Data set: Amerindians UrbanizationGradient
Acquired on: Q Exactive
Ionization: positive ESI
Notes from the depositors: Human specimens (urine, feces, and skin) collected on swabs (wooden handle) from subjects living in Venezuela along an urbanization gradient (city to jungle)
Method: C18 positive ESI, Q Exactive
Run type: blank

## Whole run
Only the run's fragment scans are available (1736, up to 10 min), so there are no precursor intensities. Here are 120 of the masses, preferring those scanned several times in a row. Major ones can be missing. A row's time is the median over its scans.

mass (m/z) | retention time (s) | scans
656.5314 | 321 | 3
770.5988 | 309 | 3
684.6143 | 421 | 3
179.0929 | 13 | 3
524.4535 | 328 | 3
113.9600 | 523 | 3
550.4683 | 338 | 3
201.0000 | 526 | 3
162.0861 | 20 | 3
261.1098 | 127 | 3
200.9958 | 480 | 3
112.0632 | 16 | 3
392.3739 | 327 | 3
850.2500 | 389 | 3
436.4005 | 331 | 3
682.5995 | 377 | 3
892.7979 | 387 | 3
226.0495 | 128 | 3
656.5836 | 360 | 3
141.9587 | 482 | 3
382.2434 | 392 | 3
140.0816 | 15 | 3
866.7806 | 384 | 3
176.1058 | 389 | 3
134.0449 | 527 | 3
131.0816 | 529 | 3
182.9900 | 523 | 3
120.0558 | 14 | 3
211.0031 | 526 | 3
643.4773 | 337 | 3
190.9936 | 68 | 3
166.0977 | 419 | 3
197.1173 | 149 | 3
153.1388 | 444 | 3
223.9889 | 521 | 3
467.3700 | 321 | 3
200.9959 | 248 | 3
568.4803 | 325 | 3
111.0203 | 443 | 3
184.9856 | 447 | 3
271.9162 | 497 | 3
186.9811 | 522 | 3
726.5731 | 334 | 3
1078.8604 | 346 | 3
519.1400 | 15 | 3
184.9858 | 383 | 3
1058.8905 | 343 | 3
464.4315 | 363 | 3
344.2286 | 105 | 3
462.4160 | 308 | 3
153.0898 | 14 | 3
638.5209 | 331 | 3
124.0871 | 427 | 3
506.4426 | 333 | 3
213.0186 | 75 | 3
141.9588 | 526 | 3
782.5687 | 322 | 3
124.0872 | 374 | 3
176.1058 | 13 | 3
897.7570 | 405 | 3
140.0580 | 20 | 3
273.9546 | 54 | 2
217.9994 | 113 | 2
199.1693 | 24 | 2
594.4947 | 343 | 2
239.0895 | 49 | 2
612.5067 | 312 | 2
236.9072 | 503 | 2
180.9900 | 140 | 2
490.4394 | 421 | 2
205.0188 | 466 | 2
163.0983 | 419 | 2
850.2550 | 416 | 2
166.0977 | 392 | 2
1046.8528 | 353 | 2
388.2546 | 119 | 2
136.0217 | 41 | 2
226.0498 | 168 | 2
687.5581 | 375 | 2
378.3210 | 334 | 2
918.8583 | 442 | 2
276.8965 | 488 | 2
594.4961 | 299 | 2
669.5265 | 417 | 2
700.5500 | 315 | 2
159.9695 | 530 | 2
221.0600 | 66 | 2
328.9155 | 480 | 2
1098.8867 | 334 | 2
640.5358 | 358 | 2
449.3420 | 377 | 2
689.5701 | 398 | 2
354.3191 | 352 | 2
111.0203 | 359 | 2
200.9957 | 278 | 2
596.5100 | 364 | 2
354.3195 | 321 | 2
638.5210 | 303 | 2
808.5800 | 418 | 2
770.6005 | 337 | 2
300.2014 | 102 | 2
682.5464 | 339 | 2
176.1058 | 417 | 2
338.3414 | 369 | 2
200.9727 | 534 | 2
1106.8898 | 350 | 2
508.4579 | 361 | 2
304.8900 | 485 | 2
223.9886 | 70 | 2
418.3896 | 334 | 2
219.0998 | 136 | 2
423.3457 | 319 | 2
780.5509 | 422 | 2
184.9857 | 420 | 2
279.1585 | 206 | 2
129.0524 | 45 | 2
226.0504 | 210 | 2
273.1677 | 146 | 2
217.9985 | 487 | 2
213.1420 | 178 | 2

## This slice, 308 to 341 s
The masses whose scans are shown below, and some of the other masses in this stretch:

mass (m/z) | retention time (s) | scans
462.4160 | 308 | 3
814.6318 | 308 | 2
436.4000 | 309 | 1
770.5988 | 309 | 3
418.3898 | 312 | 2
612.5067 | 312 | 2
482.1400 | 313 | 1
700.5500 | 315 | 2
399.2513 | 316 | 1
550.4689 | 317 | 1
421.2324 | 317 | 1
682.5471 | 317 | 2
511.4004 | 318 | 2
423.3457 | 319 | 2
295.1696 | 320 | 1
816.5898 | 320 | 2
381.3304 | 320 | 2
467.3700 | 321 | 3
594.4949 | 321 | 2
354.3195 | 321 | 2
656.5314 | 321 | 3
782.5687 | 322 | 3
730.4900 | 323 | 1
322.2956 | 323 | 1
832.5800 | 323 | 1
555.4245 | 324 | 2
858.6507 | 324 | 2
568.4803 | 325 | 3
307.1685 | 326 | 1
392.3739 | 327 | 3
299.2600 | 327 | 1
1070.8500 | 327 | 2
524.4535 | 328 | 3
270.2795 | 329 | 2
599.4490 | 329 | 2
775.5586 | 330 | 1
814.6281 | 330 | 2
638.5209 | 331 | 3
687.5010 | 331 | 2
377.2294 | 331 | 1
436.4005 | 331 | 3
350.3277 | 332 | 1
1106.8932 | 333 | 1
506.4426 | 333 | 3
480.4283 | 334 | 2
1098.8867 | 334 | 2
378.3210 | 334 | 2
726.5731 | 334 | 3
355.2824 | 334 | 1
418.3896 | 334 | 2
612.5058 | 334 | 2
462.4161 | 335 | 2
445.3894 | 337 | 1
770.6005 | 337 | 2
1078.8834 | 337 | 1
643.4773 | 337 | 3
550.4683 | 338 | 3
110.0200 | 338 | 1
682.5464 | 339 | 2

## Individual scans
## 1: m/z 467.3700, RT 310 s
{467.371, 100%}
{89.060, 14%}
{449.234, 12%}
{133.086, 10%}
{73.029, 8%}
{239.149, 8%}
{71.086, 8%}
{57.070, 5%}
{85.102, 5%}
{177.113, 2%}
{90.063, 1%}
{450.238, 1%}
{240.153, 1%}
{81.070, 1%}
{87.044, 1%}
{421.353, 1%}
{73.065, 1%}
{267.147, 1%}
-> By mass alone: 89.060 C4H9O2+, 87.044 C4H7O2+, 85.102 C6H13+, 81.070 C6H9+, 73.029 C3H5O2+, 71.086 C5H11+, 57.070 C4H9+. Often a marker: 89.060 (polyethylene glycol unit); isomers are possible. No formula scored well. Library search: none.

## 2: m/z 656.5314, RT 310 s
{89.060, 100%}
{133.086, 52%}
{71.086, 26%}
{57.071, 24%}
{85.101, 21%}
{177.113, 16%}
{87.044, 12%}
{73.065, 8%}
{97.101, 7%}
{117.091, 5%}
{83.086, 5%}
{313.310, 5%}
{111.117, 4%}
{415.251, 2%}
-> [M+NH4]+ of C34H70O10; probably CCCCCCCCCCCCCCCCOCCOCCOCCOCCOCCOCCOCCOCCOCCO or a near isomer. Estimated probability 0.71. Class: Organooxygen compounds.
Peaks:
- 57.071 = C4H9+
- 71.086 = C5H11+
- 73.065 = C4H9O+
- 83.086 = C6H11+
- 85.101 = C6H13+
- 87.044 = C4H7O2+
- 97.101 = C7H13+
- 111.117 = C8H15+
- 117.091 = C6H13O2+
- 313.310 = C20H41O2+

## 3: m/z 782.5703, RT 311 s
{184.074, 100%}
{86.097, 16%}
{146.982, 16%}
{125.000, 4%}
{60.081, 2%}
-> The ion is C42H82NNaO8P+. Estimated probability 0.95. Class: Glycerophospholipids.
Peaks:
- 86.097 = C5H12N+
- 146.982 = C2H5NaO4P+

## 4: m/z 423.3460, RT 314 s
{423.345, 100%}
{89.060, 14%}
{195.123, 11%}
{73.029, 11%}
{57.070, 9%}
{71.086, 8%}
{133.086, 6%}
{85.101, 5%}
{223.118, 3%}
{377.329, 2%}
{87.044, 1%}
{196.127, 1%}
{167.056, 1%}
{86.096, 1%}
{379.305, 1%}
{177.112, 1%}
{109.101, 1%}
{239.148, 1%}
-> By mass alone: 109.101 C8H13+, 89.060 C4H9O2+, 87.044 C4H7O2+, 86.096 C5H12N+, 85.101 C6H13+, 73.029 C3H5O2+, 71.086 C5H11+, 57.070 C4H9+. Often a marker: 89.060 (polyethylene glycol unit); isomers are possible. No formula scored well. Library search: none.

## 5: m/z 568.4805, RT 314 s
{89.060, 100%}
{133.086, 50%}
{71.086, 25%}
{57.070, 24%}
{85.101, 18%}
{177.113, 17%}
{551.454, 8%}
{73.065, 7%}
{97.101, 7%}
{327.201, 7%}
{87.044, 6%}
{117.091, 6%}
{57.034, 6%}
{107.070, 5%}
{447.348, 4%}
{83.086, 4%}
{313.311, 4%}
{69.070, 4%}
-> [M+NH4]+ of C30H62O8; a weak lead is CCCCCCCCCCCCCCCCOCCOCCOCCOCCOCCOCCOCCO or something close to it. Estimated probability 0.65.
Peaks:
- 57.034 = C3H5O+
- 57.070 = C4H9+
- 71.086 = C5H11+
- 73.065 = C4H9O+
- 85.101 = C6H13+
- 87.044 = C4H7O2+
- 97.101 = C7H13+
- 107.070 = C4H11O3+
- 117.091 = C6H13O2+
- 327.201 = C14H31O8+
- 551.454 = C30H63O8+ (loss of NH3)

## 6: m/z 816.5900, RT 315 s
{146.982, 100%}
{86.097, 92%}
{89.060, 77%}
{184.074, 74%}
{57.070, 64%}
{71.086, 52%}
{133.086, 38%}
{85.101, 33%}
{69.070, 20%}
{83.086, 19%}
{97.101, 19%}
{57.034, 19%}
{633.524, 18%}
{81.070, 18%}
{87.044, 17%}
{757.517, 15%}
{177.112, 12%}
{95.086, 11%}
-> Mass differences fit C3H9N to 757.517. By mass alone: 97.101 C7H13+, 89.060 C4H9O2+, 87.044 C4H7O2+, 86.097 C5H12N+, 85.101 C6H13+, 83.086 C6H11+, 81.070 C6H9+, 71.086 C5H11+, 69.070 C5H9+, 57.070 C4H9+, 57.034 C3H5O+. Often a marker: 89.060 (polyethylene glycol unit); isomers are possible. No formula scored well. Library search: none.

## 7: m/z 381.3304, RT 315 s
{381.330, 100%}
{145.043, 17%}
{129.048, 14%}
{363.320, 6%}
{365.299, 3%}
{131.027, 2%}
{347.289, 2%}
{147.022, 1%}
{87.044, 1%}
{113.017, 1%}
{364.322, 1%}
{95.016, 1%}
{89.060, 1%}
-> Mass differences fit H2O to 363.320. By mass alone: 87.044 C4H7O2+. No formula scored well. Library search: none.

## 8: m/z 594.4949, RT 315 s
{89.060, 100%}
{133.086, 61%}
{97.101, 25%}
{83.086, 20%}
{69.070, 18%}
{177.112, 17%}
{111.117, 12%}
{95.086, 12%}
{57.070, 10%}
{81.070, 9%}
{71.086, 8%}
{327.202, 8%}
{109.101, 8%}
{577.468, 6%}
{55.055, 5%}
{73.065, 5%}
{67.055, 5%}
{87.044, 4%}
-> [M+NH4]+ of C32H64O8; a weak lead is CCCCCCCCC=CCCCCCCCCOCCOCCOCCOCCOCCOCCOCCO or something close to it. Estimated probability 0.60. Class: Organooxygen compounds.
Peaks:
- 55.055 = C4H7+
- 57.070 = C4H9+
- 67.055 = C5H7+
- 69.070 = C5H9+
- 71.086 = C5H11+
- 73.065 = C4H9O+
- 81.070 = C6H9+
- 83.086 = C6H11+
- 87.044 = C4H7O2+
- 95.086 = C7H11+
- 97.101 = C7H13+
- 109.101 = C8H13+
- 111.117 = C8H15+
- 327.202 = C14H31O8+
- 577.468 = C32H65O8+ (loss of NH3)

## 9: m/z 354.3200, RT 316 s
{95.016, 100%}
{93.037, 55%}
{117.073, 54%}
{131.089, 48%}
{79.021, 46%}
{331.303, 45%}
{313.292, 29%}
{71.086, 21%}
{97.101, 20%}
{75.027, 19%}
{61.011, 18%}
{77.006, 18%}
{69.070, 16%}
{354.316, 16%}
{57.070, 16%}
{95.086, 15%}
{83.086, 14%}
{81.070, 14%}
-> By mass alone: 97.101 C7H13+, 95.086 C7H11+, 83.086 C6H11+, 81.070 C6H9+, 71.086 C5H11+, 69.070 C5H9+, 57.070 C4H9+. No formula scored well. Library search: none.

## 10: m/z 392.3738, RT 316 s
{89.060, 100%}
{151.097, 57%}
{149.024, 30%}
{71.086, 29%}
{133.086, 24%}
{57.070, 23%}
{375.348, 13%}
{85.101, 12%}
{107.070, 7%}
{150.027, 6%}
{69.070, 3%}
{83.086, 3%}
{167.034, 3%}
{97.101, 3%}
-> [M+NH4]+ of C22H46O4; a weak lead is 2-[2-(2-hexadecoxyethoxy)ethoxy]ethanol, CCCCCCCCCCCCCCCCOCCOCCOCCO or something close to it. Estimated probability 0.51.
Peaks:
- 57.070 = C4H9+
- 71.086 = C5H11+
- 85.101 = C6H13+
- 107.070 = C4H11O3+
- 151.097 = C6H15O4+
- 375.348 = C22H47O4+ (loss of NH3)

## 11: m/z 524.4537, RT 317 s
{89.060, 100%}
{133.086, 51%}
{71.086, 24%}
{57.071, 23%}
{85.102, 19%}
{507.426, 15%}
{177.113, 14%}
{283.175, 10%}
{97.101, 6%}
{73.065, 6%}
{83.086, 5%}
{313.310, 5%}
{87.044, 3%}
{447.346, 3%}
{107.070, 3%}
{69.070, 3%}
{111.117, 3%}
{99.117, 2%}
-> [M+NH4]+ of C28H58O7; a weak lead is CCCCCCCCCCCCCCCCOCCOCCOCCOCCOCCOCCO or something close to it. Estimated probability 0.66. Class: Organooxygen compounds.
Peaks:
- 57.071 = C4H9+
- 71.086 = C5H11+
- 73.065 = C4H9O+
- 83.086 = C6H11+
- 85.102 = C6H13+
- 97.101 = C7H13+
- 283.175 = C12H27O7+
- 507.426 = C28H59O7+ (loss of NH3)

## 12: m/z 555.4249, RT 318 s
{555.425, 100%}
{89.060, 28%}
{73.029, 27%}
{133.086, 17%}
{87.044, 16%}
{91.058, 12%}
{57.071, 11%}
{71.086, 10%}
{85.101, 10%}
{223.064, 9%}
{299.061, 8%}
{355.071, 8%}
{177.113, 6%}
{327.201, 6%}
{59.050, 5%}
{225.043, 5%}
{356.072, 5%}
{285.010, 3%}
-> [M+Na]+ of C30H60O7; a weak lead is CCCCCCCCC=CCCCCCCCCOCCOCCOCCOCCOCCOCCO or something close to it. Estimated probability 0.58. Class: Organooxygen compounds. Another ion of the same compound would help confirm this.
Peaks:
- 57.071 = C4H9+
- 59.050 = C3H7O+
- 71.086 = C5H11+
- 73.029 = C3H5O2+
- 85.101 = C6H13+
- 87.044 = C4H7O2+
- 555.425 = precursor

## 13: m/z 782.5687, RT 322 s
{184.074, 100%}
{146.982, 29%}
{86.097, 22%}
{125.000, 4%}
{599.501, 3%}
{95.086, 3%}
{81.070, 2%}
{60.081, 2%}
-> The ion is C42H82NNaO8P+. Estimated probability 0.95. Class: Glycerophospholipids.
Peaks:
- 86.097 = C5H12N+
- 146.982 = C2H5NaO4P+

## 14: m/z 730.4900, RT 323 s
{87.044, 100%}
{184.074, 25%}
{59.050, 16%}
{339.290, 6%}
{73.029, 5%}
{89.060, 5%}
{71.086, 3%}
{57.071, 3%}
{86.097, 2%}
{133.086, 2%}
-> By mass alone: 87.044 C4H7O2+, 59.050 C3H7O+. Formula candidates: C42H68NO9+, score 0.12. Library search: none.

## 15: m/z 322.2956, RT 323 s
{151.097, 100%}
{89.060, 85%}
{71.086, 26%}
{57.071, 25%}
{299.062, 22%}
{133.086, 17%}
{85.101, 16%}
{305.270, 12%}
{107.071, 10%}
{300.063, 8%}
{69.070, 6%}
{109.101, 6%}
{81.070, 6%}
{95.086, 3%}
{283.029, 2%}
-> [M+NH4]+ of C17H36O4; probably 2-[2-(2-undecoxyethoxy)ethoxy]ethanol, CCCCCCCCCCCOCCOCCOCCO or a near isomer. Estimated probability 0.71. Class: Organooxygen compounds.
Peaks:
- 57.071 = C4H9+
- 69.070 = C5H9+
- 71.086 = C5H11+
- 81.070 = C6H9+
- 85.101 = C6H13+
- 107.071 = C4H11O3+
- 109.101 = C8H13+
- 151.097 = C6H15O4+ (loss of C11H25N)
- 305.270 = C17H37O4+ (loss of NH3)

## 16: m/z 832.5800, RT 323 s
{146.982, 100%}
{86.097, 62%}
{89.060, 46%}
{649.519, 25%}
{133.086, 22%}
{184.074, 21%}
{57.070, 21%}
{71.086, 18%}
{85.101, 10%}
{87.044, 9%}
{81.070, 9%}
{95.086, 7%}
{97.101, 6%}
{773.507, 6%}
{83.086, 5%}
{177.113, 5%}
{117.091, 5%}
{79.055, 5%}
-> Ion C46H84NNaO8P+, likely [M+Na]+ of C46H84NO8P; structure open. Estimated probability 0.82. Class: Glycerophospholipids.
Peaks:
- 57.070 = C4H9+
- 71.086 = C5H11+
- 79.055 = C6H7+
- 81.070 = C6H9+
- 83.086 = C6H11+
- 85.101 = C6H13+
- 86.097 = C5H12N+
- 87.044 = C4H7O2+
- 95.086 = C7H11+
- 97.101 = C7H13+
- 117.091 = C6H13O2+
- 146.982 = C2H5NaO4P+
- 773.507 = C43H75NaO8P+ (loss of C3H9N)

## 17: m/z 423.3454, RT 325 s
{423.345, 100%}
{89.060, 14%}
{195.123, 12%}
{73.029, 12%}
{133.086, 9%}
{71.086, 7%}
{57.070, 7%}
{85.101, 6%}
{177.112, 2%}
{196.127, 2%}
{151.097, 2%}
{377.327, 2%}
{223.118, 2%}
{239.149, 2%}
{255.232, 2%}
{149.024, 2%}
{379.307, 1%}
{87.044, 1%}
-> By mass alone: 89.060 C4H9O2+, 87.044 C4H7O2+, 85.101 C6H13+, 73.029 C3H5O2+, 71.086 C5H11+, 57.070 C4H9+. Often a marker: 89.060 (polyethylene glycol unit); isomers are possible. No formula scored well. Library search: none.

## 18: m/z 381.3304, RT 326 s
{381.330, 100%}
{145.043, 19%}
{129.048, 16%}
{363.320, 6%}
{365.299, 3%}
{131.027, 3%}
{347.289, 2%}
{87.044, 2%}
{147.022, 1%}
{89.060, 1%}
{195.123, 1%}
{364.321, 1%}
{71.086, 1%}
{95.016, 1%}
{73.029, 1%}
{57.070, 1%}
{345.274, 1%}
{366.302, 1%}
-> Mass differences fit H2O to 363.320. By mass alone: 89.060 C4H9O2+, 87.044 C4H7O2+. No formula scored well. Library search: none.

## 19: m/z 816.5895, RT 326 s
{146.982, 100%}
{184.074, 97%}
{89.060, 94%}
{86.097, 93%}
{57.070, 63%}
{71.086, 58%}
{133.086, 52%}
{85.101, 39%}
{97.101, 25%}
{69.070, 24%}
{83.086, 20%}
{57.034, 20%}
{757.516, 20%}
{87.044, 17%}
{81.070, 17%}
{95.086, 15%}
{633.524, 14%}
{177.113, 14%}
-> Mass differences fit C3H9N to 757.516. By mass alone: 97.101 C7H13+, 95.086 C7H11+, 89.060 C4H9O2+, 87.044 C4H7O2+, 86.097 C5H12N+, 85.101 C6H13+, 83.086 C6H11+, 81.070 C6H9+, 71.086 C5H11+, 69.070 C5H9+, 57.070 C4H9+, 57.034 C3H5O+. Often a marker: 89.060 (polyethylene glycol unit); isomers are possible. No formula scored well. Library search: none.

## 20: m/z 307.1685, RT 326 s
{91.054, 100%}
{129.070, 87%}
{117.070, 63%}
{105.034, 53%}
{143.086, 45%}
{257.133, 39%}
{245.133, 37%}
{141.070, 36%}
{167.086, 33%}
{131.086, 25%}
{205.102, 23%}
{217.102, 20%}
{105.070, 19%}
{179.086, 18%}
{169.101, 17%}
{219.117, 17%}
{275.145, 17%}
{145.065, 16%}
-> Ion C21H23O2+, likely [M+H]+ of C21H22O2; structure open. Estimated probability 0.75.
Peaks:
- 91.054 = C7H7+
- 105.034 = C7H5O+
- 105.070 = C8H9+
- 117.070 = C9H9+ (loss of C12H14O2)
- 129.070 = C10H9+ (loss of C11H14O2)
- 131.086 = C10H11+ (loss of C11H12O2)
- 141.070 = C11H9+ (loss of C10H14O2)
- 143.086 = C11H11+ (loss of C10H12O2)
- 145.065 = C10H9O+ (loss of C11H14O)
- 167.086 = C13H11+ (loss of C8H12O2)
- 169.101 = C13H13+ (loss of C8H10O2)
- 179.086 = C14H11+ (loss of C7H12O2)
- 205.102 = C16H13+ (loss of C5H10O2)
- 217.102 = C17H13+ (loss of C4H10O2)
- 219.117 = C17H15+ (loss of C4H8O2)
- 245.133 = C19H17+ (loss of C2H6O2)
- 257.133 = C20H17+
- 275.145 = C20H19O+ (loss of CH4O)

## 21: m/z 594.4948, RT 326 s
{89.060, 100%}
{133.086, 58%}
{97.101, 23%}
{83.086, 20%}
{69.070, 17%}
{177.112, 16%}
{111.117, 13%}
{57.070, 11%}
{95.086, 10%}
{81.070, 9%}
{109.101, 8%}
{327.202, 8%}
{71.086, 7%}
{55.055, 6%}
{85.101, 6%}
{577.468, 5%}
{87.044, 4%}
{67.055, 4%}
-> [M+NH4]+ of C32H64O8; a weak lead is CCCCCCCCC=CCCCCCCCCOCCOCCOCCOCCOCCOCCOCCO or something close to it. Estimated probability 0.60. Class: Organooxygen compounds.
Peaks:
- 55.055 = C4H7+
- 57.070 = C4H9+
- 67.055 = C5H7+
- 69.070 = C5H9+
- 71.086 = C5H11+
- 81.070 = C6H9+
- 83.086 = C6H11+
- 85.101 = C6H13+
- 87.044 = C4H7O2+
- 95.086 = C7H11+
- 97.101 = C7H13+
- 109.101 = C8H13+
- 111.117 = C8H15+
- 327.202 = C14H31O8+
- 577.468 = C32H65O8+ (loss of NH3)

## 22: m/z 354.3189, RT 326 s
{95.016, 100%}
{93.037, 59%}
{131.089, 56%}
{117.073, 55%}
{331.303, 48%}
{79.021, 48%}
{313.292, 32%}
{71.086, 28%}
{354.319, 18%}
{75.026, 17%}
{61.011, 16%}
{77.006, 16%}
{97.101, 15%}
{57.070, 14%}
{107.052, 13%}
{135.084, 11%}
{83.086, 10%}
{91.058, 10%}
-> By mass alone: 97.101 C7H13+, 83.086 C6H11+, 71.086 C5H11+, 57.070 C4H9+. No formula scored well. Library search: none.

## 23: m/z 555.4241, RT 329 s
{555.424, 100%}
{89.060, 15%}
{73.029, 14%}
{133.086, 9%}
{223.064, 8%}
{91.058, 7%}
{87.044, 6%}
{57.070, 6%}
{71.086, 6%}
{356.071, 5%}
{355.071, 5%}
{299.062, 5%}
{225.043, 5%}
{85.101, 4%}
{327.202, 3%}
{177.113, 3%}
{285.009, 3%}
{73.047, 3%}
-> By mass alone: 89.060 C4H9O2+, 87.044 C4H7O2+, 85.101 C6H13+, 73.029 C3H5O2+, 71.086 C5H11+, 57.070 C4H9+. Often a marker: 89.060 (polyethylene glycol unit); isomers are possible. No formula scored well. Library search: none.

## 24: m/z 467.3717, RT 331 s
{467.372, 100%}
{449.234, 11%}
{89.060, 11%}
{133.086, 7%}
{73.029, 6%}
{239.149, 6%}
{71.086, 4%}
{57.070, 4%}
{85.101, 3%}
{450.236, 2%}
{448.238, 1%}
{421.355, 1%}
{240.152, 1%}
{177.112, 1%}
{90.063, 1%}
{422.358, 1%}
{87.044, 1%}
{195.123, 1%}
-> Tentative composition C28H51O5+. A better scan would help confirm this. Estimated probability 0.81.
Peaks:
- 57.070 = C4H9+
- 71.086 = C5H11+
- 73.029 = C3H5O2+
- 85.101 = C6H13+
- 87.044 = C4H7O2+
- 195.123 = C8H19O5+
- 467.372 = precursor

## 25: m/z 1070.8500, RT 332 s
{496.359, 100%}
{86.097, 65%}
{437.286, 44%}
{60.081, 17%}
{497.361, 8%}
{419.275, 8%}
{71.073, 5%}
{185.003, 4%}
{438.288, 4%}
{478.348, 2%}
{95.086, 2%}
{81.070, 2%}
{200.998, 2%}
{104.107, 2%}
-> By mass alone: 86.097 C5H12N+, 60.081 C3H10N+. No formula scored well. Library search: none.

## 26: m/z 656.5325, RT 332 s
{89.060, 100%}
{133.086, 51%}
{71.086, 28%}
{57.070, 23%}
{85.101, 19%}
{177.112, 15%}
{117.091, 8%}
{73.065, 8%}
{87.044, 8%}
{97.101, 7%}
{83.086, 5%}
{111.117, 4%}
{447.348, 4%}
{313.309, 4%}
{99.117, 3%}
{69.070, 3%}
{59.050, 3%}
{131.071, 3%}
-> [M+NH4]+ of C34H70O10; probably CCCCCCCCCCCCCCCCOCCOCCOCCOCCOCCOCCOCCOCCOCCO or a near isomer. Estimated probability 0.71.
Peaks:
- 57.070 = C4H9+
- 71.086 = C5H11+
- 73.065 = C4H9O+
- 83.086 = C6H11+
- 85.101 = C6H13+
- 87.044 = C4H7O2+
- 97.101 = C7H13+
- 111.117 = C8H15+
- 117.091 = C6H13O2+

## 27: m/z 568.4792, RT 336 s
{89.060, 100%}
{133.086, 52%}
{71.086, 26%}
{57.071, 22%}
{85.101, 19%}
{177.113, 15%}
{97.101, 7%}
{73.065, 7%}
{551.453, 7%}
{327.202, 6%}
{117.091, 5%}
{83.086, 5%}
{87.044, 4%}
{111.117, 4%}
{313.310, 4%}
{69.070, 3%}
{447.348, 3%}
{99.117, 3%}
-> [M+NH4]+ of C30H62O8; a weak lead is CCCCCCCCCCCCCCCCOCCOCCOCCOCCOCCOCCOCCO or something close to it. Estimated probability 0.66. Class: Organooxygen compounds.
Peaks:
- 57.071 = C4H9+
- 71.086 = C5H11+
- 73.065 = C4H9O+
- 83.086 = C6H11+
- 85.101 = C6H13+
- 87.044 = C4H7O2+
- 97.101 = C7H13+
- 111.117 = C8H15+
- 117.091 = C6H13O2+
- 327.202 = C14H31O8+
- 551.453 = C30H63O8+ (loss of NH3)

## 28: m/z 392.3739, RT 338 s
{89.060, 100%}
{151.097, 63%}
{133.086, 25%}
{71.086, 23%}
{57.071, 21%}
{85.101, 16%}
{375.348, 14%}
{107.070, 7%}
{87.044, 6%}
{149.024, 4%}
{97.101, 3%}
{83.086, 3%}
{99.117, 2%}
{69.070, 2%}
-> Mass differences fit NH3 to 375.348. By mass alone: 107.070 C4H11O3+, 89.060 C4H9O2+, 87.044 C4H7O2+, 85.101 C6H13+, 71.086 C5H11+, 57.071 C4H9+. Often a marker: 89.060 (polyethylene glycol unit); isomers are possible. No formula scored well. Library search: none.

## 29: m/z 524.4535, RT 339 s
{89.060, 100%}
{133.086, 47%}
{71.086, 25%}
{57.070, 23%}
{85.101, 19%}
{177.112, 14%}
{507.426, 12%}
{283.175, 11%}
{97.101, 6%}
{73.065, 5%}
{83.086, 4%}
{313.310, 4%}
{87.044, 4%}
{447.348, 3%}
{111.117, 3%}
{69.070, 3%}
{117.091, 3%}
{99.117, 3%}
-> [M+NH4]+ of C28H58O7; a weak lead is CCCCCCCCCCCCCCCCOCCOCCOCCOCCOCCOCCO or something close to it. Estimated probability 0.66. Class: Organooxygen compounds.
Peaks:
- 57.070 = C4H9+
- 71.086 = C5H11+
- 73.065 = C4H9O+
- 83.086 = C6H11+
- 85.101 = C6H13+
- 97.101 = C7H13+
- 283.175 = C12H27O7+
- 507.426 = C28H59O7+ (loss of NH3)

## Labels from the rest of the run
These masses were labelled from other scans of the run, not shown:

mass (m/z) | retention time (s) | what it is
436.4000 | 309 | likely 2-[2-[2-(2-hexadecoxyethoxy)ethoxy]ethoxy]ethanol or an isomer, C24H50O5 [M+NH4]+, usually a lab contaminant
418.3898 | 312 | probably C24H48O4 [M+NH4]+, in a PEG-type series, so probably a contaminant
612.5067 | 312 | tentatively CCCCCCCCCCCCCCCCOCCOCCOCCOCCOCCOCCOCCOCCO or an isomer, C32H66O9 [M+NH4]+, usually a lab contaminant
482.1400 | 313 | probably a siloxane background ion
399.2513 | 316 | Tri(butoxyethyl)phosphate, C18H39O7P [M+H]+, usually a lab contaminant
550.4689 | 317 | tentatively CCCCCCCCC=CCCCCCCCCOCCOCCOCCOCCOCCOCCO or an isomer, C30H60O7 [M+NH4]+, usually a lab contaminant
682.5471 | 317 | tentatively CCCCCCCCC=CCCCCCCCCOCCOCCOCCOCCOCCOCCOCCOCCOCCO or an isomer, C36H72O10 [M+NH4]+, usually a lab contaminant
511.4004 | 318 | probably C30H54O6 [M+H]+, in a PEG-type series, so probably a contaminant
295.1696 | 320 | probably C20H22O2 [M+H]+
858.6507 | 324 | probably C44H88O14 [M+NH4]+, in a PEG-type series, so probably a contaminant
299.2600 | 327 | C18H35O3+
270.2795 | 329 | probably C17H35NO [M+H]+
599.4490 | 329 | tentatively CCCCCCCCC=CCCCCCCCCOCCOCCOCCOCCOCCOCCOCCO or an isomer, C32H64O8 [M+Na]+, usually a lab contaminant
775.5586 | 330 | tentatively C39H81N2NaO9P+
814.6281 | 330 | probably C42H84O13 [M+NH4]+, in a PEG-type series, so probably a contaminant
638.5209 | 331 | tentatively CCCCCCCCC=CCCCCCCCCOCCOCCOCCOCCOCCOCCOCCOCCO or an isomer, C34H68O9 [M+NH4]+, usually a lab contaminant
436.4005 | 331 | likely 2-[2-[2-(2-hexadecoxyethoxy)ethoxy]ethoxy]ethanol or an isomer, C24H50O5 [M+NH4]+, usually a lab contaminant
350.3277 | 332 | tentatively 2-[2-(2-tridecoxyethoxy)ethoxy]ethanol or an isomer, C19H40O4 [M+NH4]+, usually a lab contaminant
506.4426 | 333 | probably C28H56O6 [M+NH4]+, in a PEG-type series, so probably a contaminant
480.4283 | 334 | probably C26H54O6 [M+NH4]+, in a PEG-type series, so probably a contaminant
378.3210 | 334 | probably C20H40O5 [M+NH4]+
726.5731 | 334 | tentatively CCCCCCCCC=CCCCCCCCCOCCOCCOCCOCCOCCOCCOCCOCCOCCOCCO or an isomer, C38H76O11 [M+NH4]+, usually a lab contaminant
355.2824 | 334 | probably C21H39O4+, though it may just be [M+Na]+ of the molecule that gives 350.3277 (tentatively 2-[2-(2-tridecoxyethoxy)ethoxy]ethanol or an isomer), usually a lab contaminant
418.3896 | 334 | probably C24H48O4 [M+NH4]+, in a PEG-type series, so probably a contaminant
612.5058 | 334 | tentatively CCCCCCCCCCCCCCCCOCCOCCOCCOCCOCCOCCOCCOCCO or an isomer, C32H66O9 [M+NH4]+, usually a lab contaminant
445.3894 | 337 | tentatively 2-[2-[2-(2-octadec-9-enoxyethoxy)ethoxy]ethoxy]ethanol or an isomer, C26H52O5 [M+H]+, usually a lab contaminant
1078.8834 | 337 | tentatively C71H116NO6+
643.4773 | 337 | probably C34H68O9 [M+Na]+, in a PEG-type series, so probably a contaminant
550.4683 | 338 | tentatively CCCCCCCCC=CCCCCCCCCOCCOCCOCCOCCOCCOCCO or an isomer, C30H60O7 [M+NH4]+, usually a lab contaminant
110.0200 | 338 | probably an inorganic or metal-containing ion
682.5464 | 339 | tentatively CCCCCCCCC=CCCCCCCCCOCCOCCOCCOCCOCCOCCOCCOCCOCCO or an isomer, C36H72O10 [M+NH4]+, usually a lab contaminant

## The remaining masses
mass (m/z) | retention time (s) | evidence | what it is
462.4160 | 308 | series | likely an ethoxylated polymer, in a series with steps of C2H4O
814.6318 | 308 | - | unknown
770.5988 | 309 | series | likely an ethoxylated polymer, in a series with steps of C2H4O
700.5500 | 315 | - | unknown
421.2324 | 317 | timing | probably [M+Na]+ of the molecule that gives 399.2513 (Tri(butoxyethyl)phosphate), usually a lab contaminant
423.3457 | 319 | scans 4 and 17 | unknown
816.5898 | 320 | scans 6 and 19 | unknown
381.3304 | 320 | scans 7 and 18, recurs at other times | unknown (perhaps background, or a peak's tail)
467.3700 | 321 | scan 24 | tentatively C28H51O5+
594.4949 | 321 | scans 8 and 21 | tentatively CCCCCCCCC=CCCCCCCCCOCCOCCOCCOCCOCCOCCOCCO or an isomer, C32H64O8 [M+NH4]+, usually a lab contaminant
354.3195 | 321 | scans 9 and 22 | unknown
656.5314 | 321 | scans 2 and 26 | likely CCCCCCCCCCCCCCCCOCCOCCOCCOCCOCCOCCOCCOCCOCCO or an isomer, C34H70O10 [M+NH4]+, usually a lab contaminant
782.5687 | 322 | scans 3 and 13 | C42H82NNaO8P+
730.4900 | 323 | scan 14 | unknown
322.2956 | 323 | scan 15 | likely 2-[2-(2-undecoxyethoxy)ethoxy]ethanol or an isomer, C17H36O4 [M+NH4]+, usually a lab contaminant
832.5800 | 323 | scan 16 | probably C46H84NO8P [M+Na]+
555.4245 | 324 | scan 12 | tentatively CCCCCCCCC=CCCCCCCCCOCCOCCOCCOCCOCCOCCO or an isomer, C30H60O7 [M+Na]+, usually a lab contaminant
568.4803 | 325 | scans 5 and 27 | tentatively CCCCCCCCCCCCCCCCOCCOCCOCCOCCOCCOCCOCCO or an isomer, C30H62O8 [M+NH4]+, usually a lab contaminant
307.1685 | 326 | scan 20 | probably C21H22O2 [M+H]+
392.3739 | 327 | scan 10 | tentatively 2-[2-(2-hexadecoxyethoxy)ethoxy]ethanol or an isomer, C22H46O4 [M+NH4]+, usually a lab contaminant
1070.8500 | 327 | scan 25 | unknown
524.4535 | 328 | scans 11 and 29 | tentatively CCCCCCCCCCCCCCCCOCCOCCOCCOCCOCCOCCO or an isomer, C28H58O7 [M+NH4]+, usually a lab contaminant
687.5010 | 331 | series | likely an ethoxylated polymer, in a series with steps of C2H4O
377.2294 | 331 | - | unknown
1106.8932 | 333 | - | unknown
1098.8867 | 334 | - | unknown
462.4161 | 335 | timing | probably [M+NH4]+ of the molecule that gives 445.3894 (C26H52O5), usually a lab contaminant
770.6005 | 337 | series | likely an ethoxylated polymer, in a series with steps of C2H4O

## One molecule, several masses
- At 316 s, 2 masses probably come from one molecule, Tri(butoxyethyl)phosphate (C18H39O7P), usually a lab contaminant: 399.2513 [M+H]+ and 421.2324 [M+Na]+.
- At 337 s, 2 masses probably come from one molecule, tentatively 2-[2-[2-(2-octadec-9-enoxyethoxy)ethoxy]ethoxy]ethanol or an isomer (C26H52O5), usually a lab contaminant: 445.3894 [M+H]+ and 462.4161 [M+NH4]+.